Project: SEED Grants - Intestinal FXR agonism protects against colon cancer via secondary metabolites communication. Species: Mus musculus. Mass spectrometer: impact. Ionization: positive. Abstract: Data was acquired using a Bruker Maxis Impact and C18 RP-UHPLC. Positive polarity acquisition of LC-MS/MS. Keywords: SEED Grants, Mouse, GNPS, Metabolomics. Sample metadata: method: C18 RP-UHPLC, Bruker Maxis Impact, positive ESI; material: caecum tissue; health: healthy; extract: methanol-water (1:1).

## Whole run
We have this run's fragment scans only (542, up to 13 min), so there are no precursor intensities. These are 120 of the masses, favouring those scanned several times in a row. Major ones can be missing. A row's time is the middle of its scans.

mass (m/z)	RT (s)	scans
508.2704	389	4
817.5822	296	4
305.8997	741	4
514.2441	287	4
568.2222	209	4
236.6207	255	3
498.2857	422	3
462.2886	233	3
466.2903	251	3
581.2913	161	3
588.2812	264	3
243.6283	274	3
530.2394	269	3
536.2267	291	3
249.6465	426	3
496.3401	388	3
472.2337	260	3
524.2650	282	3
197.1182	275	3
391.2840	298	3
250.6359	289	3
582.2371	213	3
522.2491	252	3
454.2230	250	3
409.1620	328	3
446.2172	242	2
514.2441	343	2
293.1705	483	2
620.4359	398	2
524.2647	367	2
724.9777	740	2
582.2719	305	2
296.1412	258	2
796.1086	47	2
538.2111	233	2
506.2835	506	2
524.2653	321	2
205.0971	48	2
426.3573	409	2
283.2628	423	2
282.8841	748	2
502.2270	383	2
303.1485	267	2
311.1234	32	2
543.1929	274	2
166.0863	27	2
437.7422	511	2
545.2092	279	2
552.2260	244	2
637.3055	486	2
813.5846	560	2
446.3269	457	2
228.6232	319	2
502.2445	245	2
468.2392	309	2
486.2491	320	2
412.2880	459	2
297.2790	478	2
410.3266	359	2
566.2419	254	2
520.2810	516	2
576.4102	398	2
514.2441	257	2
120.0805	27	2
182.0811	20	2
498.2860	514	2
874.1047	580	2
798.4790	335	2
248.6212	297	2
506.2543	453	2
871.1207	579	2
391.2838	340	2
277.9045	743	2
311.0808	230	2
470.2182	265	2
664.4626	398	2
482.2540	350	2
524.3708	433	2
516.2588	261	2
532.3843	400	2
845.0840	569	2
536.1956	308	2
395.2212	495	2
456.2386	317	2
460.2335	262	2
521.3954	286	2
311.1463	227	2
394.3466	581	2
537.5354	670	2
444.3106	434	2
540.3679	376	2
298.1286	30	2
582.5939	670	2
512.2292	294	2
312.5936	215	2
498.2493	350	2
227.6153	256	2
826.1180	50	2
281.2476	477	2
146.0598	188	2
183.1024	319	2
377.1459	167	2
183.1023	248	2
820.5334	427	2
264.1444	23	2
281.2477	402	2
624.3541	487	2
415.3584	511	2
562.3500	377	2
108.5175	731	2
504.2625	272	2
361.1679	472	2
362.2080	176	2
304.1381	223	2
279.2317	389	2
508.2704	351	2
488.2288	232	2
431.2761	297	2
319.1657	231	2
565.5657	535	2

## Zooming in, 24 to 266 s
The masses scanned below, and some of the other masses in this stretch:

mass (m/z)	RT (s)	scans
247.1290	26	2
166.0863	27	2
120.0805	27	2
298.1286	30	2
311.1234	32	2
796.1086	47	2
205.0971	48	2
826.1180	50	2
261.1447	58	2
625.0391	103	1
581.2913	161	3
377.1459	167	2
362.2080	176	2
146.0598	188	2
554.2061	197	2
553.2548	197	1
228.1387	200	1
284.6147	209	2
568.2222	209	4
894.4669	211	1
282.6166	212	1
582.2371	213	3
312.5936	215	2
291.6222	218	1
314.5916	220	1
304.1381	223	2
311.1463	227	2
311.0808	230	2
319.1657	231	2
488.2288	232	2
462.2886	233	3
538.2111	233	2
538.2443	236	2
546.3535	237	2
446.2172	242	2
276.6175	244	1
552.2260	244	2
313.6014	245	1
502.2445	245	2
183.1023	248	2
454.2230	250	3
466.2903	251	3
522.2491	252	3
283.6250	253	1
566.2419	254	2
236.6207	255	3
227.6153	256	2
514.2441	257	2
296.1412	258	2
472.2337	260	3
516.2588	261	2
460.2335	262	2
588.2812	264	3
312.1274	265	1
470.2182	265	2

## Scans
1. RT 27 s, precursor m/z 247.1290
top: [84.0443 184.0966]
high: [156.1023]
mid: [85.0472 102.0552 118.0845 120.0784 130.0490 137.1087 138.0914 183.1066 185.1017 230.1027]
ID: [M+H]+ of C10H18N2O5; best candidate, uncertain: gamma-glutamylvaline, CC(C)C(NC(=O)CCC(N)C(=O)O)C(=O)O.
Assigned peaks: 84.0443 = C4H6NO+ (loss of C6H13NO4); 102.0552 = C4H8NO2+ (loss of C6H11NO3); 130.0490 = C5H8NO3+ (loss of C5H11NO2); 138.0914 = C8H12NO+ (loss of C2H7NO4); 156.1023 = C8H14NO2+ (loss of C2H5NO3); 184.0966 = C9H14NO3+ (loss of CH5NO2); 230.1027 = C10H16NO5+ (loss of NH3)
Candidates for C10H18N2O5 [M+H]+, with the chance of each: gamma-glutamylvaline, CC(C)C(NC(=O)CCC(N)C(=O)O)C(=O)O: 0.52; 2-amino-5-[[(1S)-1-carboxybutyl]amino]-5-oxopentanoic acid, CCCC(NC(=O)CCC(N)C(=O)O)C(=O)O: 0.04; H-glu-val-oh, CC(C)C(NC(=O)C(N)CCC(=O)O)C(=O)O: 0.03; none of these: 0.41

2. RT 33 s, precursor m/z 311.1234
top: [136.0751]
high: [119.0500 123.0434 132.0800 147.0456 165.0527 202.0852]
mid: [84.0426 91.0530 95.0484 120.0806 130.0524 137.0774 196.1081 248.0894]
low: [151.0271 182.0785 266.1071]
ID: Likely Glutamyltyrosine, NC(CCC(=O)NC(Cc1ccc(O)cc1)C(=O)O)C(=O)O or a close isomer (C14H18N2O6, [M+H]+). Likely class: Carboxylic acids and derivatives. A better scan would help confirm this.
Assigned peaks: 95.0484 = C6H7O+; 119.0500 = C8H7O+ (loss of C6H12N2O5); 120.0806 = C8H10N+ (loss of C6H9NO6); 123.0434 = C7H7O2+ (loss of C7H12N2O4); 132.0800 = C9H10N+ (loss of C5H9NO6); 136.0751 = C8H10NO+ (loss of C6H9NO5); 202.0852 = C12H12NO2+ (loss of C2H7NO4)
Candidates for C14H18N2O6 [M+H]+, with the chance of each: Glutamyltyrosine, NC(CCC(=O)NC(Cc1ccc(O)cc1)C(=O)O)C(=O)O: 0.42; alpha-Glutamyl-Tyrosine, NC(CCC(=O)O)C(=O)NC(Cc1ccc(O)cc1)C(=O)O: 0.08; tyrosylglutamic acid, NC(Cc1ccc(O)cc1)C(=O)NC(CCC(=O)O)C(=O)O: 0.07; none of these: 0.43

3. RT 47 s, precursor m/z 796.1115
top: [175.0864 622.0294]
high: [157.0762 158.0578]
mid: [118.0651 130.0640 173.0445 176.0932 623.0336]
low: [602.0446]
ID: Small ions: 173.0445 C7H9O5+, 157.0762 C10H9N2+, 118.0651 C8H8N+.

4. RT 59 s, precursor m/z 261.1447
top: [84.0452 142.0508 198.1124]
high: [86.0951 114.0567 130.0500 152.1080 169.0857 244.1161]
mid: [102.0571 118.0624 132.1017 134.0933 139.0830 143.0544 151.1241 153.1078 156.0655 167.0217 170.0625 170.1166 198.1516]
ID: C11H21N2O5+; most likely C11H20N2O5 as [M+H]+. No structure assigned. A better scan would help confirm this.
Assigned peaks: 84.0452 = C4H6NO+ (loss of C7H15NO4); 130.0500 = C5H8NO3+ (loss of C6H13NO2); 132.1017 = C6H14NO2+ (loss of C5H7NO3); 156.0655 = C7H10NO3+ (loss of C4H11NO2); 169.0857 = C9H13O3+ (loss of C2H8N2O2); 170.1166 = C9H16NO2+ (loss of C2H5NO3); 198.1124 = C10H16NO3+ (loss of CH5NO2)
Candidates for C11H20N2O5 [M+H]+, with the chance of each: gamma-Glutamylleucine, CC(C)CC(NC(=O)CCC(N)C(=O)O)C(=O)O: 0.13; gamma-Glu-Ile, CCC(C)C(NC(=O)CCC(N)C(=O)O)C(=O)O: 0.13; none of these: 0.74

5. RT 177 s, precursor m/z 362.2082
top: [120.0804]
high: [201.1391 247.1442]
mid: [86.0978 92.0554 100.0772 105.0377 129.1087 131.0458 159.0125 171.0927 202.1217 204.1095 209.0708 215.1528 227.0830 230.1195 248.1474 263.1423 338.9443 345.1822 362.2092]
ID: C19H28N3O4+; most likely C19H27N3O4 as [M+H]+. No structure assigned. A better scan would help confirm this.
Assigned peaks: 120.0804 = C8H10N+; 131.0458 = C4H7N2O3+; 201.1391 = C13H17N2+ (loss of C6H11NO4); 202.1217 = C13H16NO+ (loss of C6H12N2O3); 247.1442 = C14H19N2O2+ (loss of C5H9NO2); 362.2092 = C19H28N3O4+ (precursor)
Candidates for C19H27N3O4 [M+H]+, with the chance of each: Val-Phe-Pro, CC(C)C(N)C(=O)NC(Cc1ccccc1)C(=O)N1CCCC1C(=O)O: 0.28; Phe-Val-Pro, CC(C)C(NC(=O)C(N)Cc1ccccc1)C(=O)N1CCCC1C(=O)O: 0.19; CCCC(N)C(=O)NC(Cc1ccccc1)C(=O)N1CCCC1C(=O)O (in silico): 0.04; none of these: 0.49

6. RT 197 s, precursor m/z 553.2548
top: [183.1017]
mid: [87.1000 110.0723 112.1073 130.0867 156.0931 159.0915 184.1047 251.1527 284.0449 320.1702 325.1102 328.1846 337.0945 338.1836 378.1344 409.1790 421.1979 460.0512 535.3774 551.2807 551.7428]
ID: Small ions: 159.0915 C10H11N2+, 130.0867 C6H12NO2+.

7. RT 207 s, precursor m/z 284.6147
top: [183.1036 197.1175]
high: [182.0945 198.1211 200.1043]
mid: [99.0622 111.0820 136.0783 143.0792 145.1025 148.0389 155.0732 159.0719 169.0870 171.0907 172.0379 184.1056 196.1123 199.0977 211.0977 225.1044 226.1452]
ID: Unknown.

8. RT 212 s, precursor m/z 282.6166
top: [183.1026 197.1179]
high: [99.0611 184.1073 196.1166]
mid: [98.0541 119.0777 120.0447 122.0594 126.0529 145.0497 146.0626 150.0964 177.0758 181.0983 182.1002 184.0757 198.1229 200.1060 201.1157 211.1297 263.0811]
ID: No annotation.

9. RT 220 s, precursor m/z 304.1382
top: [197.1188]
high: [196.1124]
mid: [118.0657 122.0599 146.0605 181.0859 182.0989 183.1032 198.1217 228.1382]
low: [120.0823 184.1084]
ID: Small ions: 122.0599 C7H8NO+, 118.0657 C8H8N+.

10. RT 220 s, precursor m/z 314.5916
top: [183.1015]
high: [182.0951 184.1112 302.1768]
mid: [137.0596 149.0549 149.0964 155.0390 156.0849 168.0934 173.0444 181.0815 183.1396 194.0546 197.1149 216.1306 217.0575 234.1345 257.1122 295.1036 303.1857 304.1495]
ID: No confident match or formula.

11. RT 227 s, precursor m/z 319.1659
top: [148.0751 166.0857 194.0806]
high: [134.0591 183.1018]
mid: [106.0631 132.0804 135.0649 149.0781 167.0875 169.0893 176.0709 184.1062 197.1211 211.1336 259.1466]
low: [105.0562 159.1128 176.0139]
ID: C17H23N2O4+; most likely C17H22N2O4 as [M+H]+. No structure assigned.
Assigned peaks: 132.0804 = C9H10N+ (loss of C8H13NO4); 134.0591 = C8H8NO+ (loss of C9H15NO3); 148.0751 = C9H10NO+ (loss of C8H13NO3); 159.1128 = C7H15N2O2+ (loss of C10H8O2); 166.0857 = C9H12NO2+ (loss of C8H11NO2); 176.0709 = C10H10NO2+ (loss of C7H13NO2); 183.1018 = C10H15O3+ (loss of C7H8N2O); 194.0806 = C10H12NO3+ (loss of C7H11NO); 211.1336 = C12H19O3+ (loss of C5H4N2O)

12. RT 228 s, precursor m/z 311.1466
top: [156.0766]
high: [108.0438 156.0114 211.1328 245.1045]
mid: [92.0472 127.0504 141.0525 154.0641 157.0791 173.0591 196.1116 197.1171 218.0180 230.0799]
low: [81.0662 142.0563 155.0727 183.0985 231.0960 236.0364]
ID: Possibly a dimer of the ion at 156.0766. Small ions: 156.0766 C6H10N3O2+, 127.0504 C5H7N2O2+.

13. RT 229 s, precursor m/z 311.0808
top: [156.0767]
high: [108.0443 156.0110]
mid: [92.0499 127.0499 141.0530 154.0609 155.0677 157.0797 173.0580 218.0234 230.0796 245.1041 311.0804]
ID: [M+H]+ of C12H14N4O4S, probably Sulfadimethoxine, COc1cc(NS(=O)(=O)c2ccc(N)cc2)nc(OC)n1. Likely class: Benzene and substituted derivatives.
Assigned peaks: 92.0499 = C6H6N+ from *c1ccc(N)cc1; 108.0443 = C6H6NO+; 127.0499 = C5H7N2O2+ (loss of C7H8N2O2S); 154.0609 = C6H8N3O2+ from *Nc1cc(OC)nc(OC)n1; 156.0110 = C6H6NO2S+ from *S(=O)(=O)c1ccc(N)cc1; 156.0767 = C6H10N3O2+ from *Nc1cc(OC)nc(OC)n1; 173.0580 = C9H7N3O+•; 218.0234 = C6H8N3O4S+ from *S(=O)(=O)Nc1cc(OC)nc(OC)n1; 245.1041 = C12H13N4O2+ (loss of H2O2S); 311.0804 = C12H15N4O4S+ (precursor)
Candidates for C12H14N4O4S [M+H]+, with the chance of each: Sulfadimethoxine, COc1cc(NS(=O)(=O)c2ccc(N)cc2)nc(OC)n1: 0.79; sulphamoprine, COc1cc(OC)nc(NS(=O)(=O)c2ccc(N)cc2)n1: 0.09; Sulfadoxine, COc1ncnc(NS(=O)(=O)c2ccc(N)cc2)c1OC: 0.05; none of these: 0.07

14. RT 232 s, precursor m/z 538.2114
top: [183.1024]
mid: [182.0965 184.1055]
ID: Tentative composition C22H36NO14+. A better scan would help confirm this.
Assigned peaks: 182.0965 = C13H12N+; 183.1024 = C10H15O3+

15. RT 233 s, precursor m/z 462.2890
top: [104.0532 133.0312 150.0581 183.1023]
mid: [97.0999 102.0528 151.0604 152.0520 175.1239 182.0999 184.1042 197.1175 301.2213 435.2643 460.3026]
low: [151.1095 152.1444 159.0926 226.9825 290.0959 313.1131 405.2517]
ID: Tentative composition C23H44NO6S+. A better scan would help confirm this.
Assigned peaks: 104.0532 = C4H10NS+; 133.0312 = C5H9O2S+; 150.0581 = C5H12NO2S+; 152.0520 = C8H10NS+; 182.0999 = C10H16NS+; 183.1023 = C10H15O3+; 197.1175 = C11H17O3+

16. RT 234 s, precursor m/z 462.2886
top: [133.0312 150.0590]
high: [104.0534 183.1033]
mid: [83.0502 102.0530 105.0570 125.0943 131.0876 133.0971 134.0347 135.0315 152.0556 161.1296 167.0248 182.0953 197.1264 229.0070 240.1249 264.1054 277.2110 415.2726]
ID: Tentative composition C23H44NO6S+. A better scan would help confirm this.
Assigned peaks: 104.0534 = C4H10NS+; 133.0312 = C5H9O2S+; 150.0590 = C5H12NO2S+; 152.0556 = C4H10NO5+; 182.0953 = C13H12N+; 183.1033 = C13H13N+•

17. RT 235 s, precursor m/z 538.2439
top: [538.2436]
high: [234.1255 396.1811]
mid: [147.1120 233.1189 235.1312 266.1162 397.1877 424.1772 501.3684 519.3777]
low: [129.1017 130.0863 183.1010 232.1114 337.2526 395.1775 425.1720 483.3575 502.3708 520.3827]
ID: Small ions: 130.0863 C6H12NO2+, 129.1017 C6H13N2O+.

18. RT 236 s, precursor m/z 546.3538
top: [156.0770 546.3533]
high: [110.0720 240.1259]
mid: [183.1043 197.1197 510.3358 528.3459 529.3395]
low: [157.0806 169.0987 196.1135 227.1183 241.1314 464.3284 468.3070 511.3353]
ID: C30H48N3O6+; most likely C30H47N3O6 as [M+H]+. No structure assigned.
Assigned peaks: 110.0720 = C5H8N3+; 156.0770 = C6H10N3O2+; 183.1043 = C13H13N+•; 197.1197 = C14H15N+•; 227.1183 = C14H15N2O+; 240.1259 = C15H16N2O+•; 464.3284 = C29H42N3O2+; 468.3070 = C24H42N3O6+ (loss of C6H6); 546.3533 = C30H48N3O6+ (precursor)

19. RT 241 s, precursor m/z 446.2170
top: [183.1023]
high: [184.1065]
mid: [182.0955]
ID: Tentative composition C24H32NO7+. This ion alone may not settle the call.
Assigned peaks: 182.0955 = C13H12N+; 183.1023 = C10H15O3+

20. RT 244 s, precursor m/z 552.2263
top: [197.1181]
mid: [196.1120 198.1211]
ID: Tentative composition C23H38NO14+. A better scan would help confirm this.

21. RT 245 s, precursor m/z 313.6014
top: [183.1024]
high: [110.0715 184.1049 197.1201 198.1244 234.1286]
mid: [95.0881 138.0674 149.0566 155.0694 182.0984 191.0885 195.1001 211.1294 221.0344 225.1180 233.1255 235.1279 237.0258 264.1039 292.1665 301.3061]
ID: Small ions: 110.0715 C5H8N3+. Possible markers: 110.0715 (histidine immonium).

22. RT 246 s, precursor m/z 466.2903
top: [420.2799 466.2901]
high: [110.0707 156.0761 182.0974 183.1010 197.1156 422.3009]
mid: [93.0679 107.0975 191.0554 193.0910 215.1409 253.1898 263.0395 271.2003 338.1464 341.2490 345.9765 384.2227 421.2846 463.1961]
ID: Losses from the precursor: CO2 to 422.3009. Small ions: 156.0761 C6H10N3O2+, 110.0707 C5H8N3+. Possible markers: 110.0707 (histidine immonium).

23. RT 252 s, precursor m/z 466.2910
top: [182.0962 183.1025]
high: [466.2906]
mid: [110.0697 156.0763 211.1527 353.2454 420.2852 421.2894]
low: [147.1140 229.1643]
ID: Losses from the precursor: CH2O2 to 420.2852. Small ions: 156.0763 C6H10N3O2+.

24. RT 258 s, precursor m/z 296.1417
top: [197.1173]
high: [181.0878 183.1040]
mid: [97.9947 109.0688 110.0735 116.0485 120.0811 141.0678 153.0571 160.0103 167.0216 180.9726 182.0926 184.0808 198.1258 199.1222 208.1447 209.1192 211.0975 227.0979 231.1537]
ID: Small ions: 120.0811 C8H10N+. Possible markers: 120.0811 (phenylalanine immonium).

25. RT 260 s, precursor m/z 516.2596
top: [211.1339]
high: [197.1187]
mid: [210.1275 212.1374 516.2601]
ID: Tentative composition C28H38NO8+. A better scan would help confirm this.

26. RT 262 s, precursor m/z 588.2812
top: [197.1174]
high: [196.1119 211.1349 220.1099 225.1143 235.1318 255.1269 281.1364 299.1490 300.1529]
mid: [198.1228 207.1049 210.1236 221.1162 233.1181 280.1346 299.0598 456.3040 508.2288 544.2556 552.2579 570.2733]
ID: Tentative composition C32H38N5O6+.
Assigned peaks: 196.1119 = C14H14N+; 197.1174 = C11H17O3+; 207.1049 = C15H13N+•; 210.1236 = C10H16N3O2+; 211.1349 = C15H17N+•; 220.1099 = C13H16O3+•; 235.1318 = C14H19O3+; 281.1364 = C13H19N3O4+•; 544.2556 = C30H34N5O5+ (loss of C2H4O)

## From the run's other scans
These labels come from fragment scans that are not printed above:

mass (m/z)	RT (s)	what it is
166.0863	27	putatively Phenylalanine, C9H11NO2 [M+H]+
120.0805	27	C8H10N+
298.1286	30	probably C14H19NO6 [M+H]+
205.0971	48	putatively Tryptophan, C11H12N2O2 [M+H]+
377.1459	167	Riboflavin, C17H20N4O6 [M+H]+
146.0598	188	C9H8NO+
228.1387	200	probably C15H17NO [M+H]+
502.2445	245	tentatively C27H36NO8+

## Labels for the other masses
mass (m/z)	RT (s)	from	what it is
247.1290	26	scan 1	tentatively gamma-glutamylvaline, C10H18N2O5 [M+H]+
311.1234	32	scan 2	likely Glutamyltyrosine or an isomer, C14H18N2O6 [M+H]+
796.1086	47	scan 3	unassigned
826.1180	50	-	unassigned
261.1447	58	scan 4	probably C11H20N2O5 [M+H]+
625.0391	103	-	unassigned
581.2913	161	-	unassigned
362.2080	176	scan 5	probably C19H27N3O4 [M+H]+
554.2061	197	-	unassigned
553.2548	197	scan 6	unassigned
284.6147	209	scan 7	unassigned
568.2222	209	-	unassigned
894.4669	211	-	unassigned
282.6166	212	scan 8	unassigned
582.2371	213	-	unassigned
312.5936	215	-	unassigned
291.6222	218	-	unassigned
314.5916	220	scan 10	unassigned
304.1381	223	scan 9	unassigned
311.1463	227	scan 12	unassigned
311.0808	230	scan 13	likely Sulfadimethoxine, C12H14N4O4S [M+H]+, often an added standard
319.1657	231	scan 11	probably C17H22N2O4 [M+H]+
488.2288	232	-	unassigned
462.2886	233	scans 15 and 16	tentatively C23H44NO6S+
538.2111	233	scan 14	tentatively C22H36NO14+
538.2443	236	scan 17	unassigned
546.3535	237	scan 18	probably C30H47N3O6 [M+H]+
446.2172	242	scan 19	tentatively C24H32NO7+
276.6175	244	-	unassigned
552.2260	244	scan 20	tentatively C23H38NO14+
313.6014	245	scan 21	unassigned
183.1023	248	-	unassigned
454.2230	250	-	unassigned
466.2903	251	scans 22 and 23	unassigned
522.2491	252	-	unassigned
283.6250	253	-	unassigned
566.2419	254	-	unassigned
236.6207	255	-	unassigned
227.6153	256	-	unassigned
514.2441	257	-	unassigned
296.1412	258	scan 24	unassigned
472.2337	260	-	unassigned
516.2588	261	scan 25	tentatively C28H38NO8+
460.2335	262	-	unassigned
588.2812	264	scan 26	tentatively C32H38N5O6+
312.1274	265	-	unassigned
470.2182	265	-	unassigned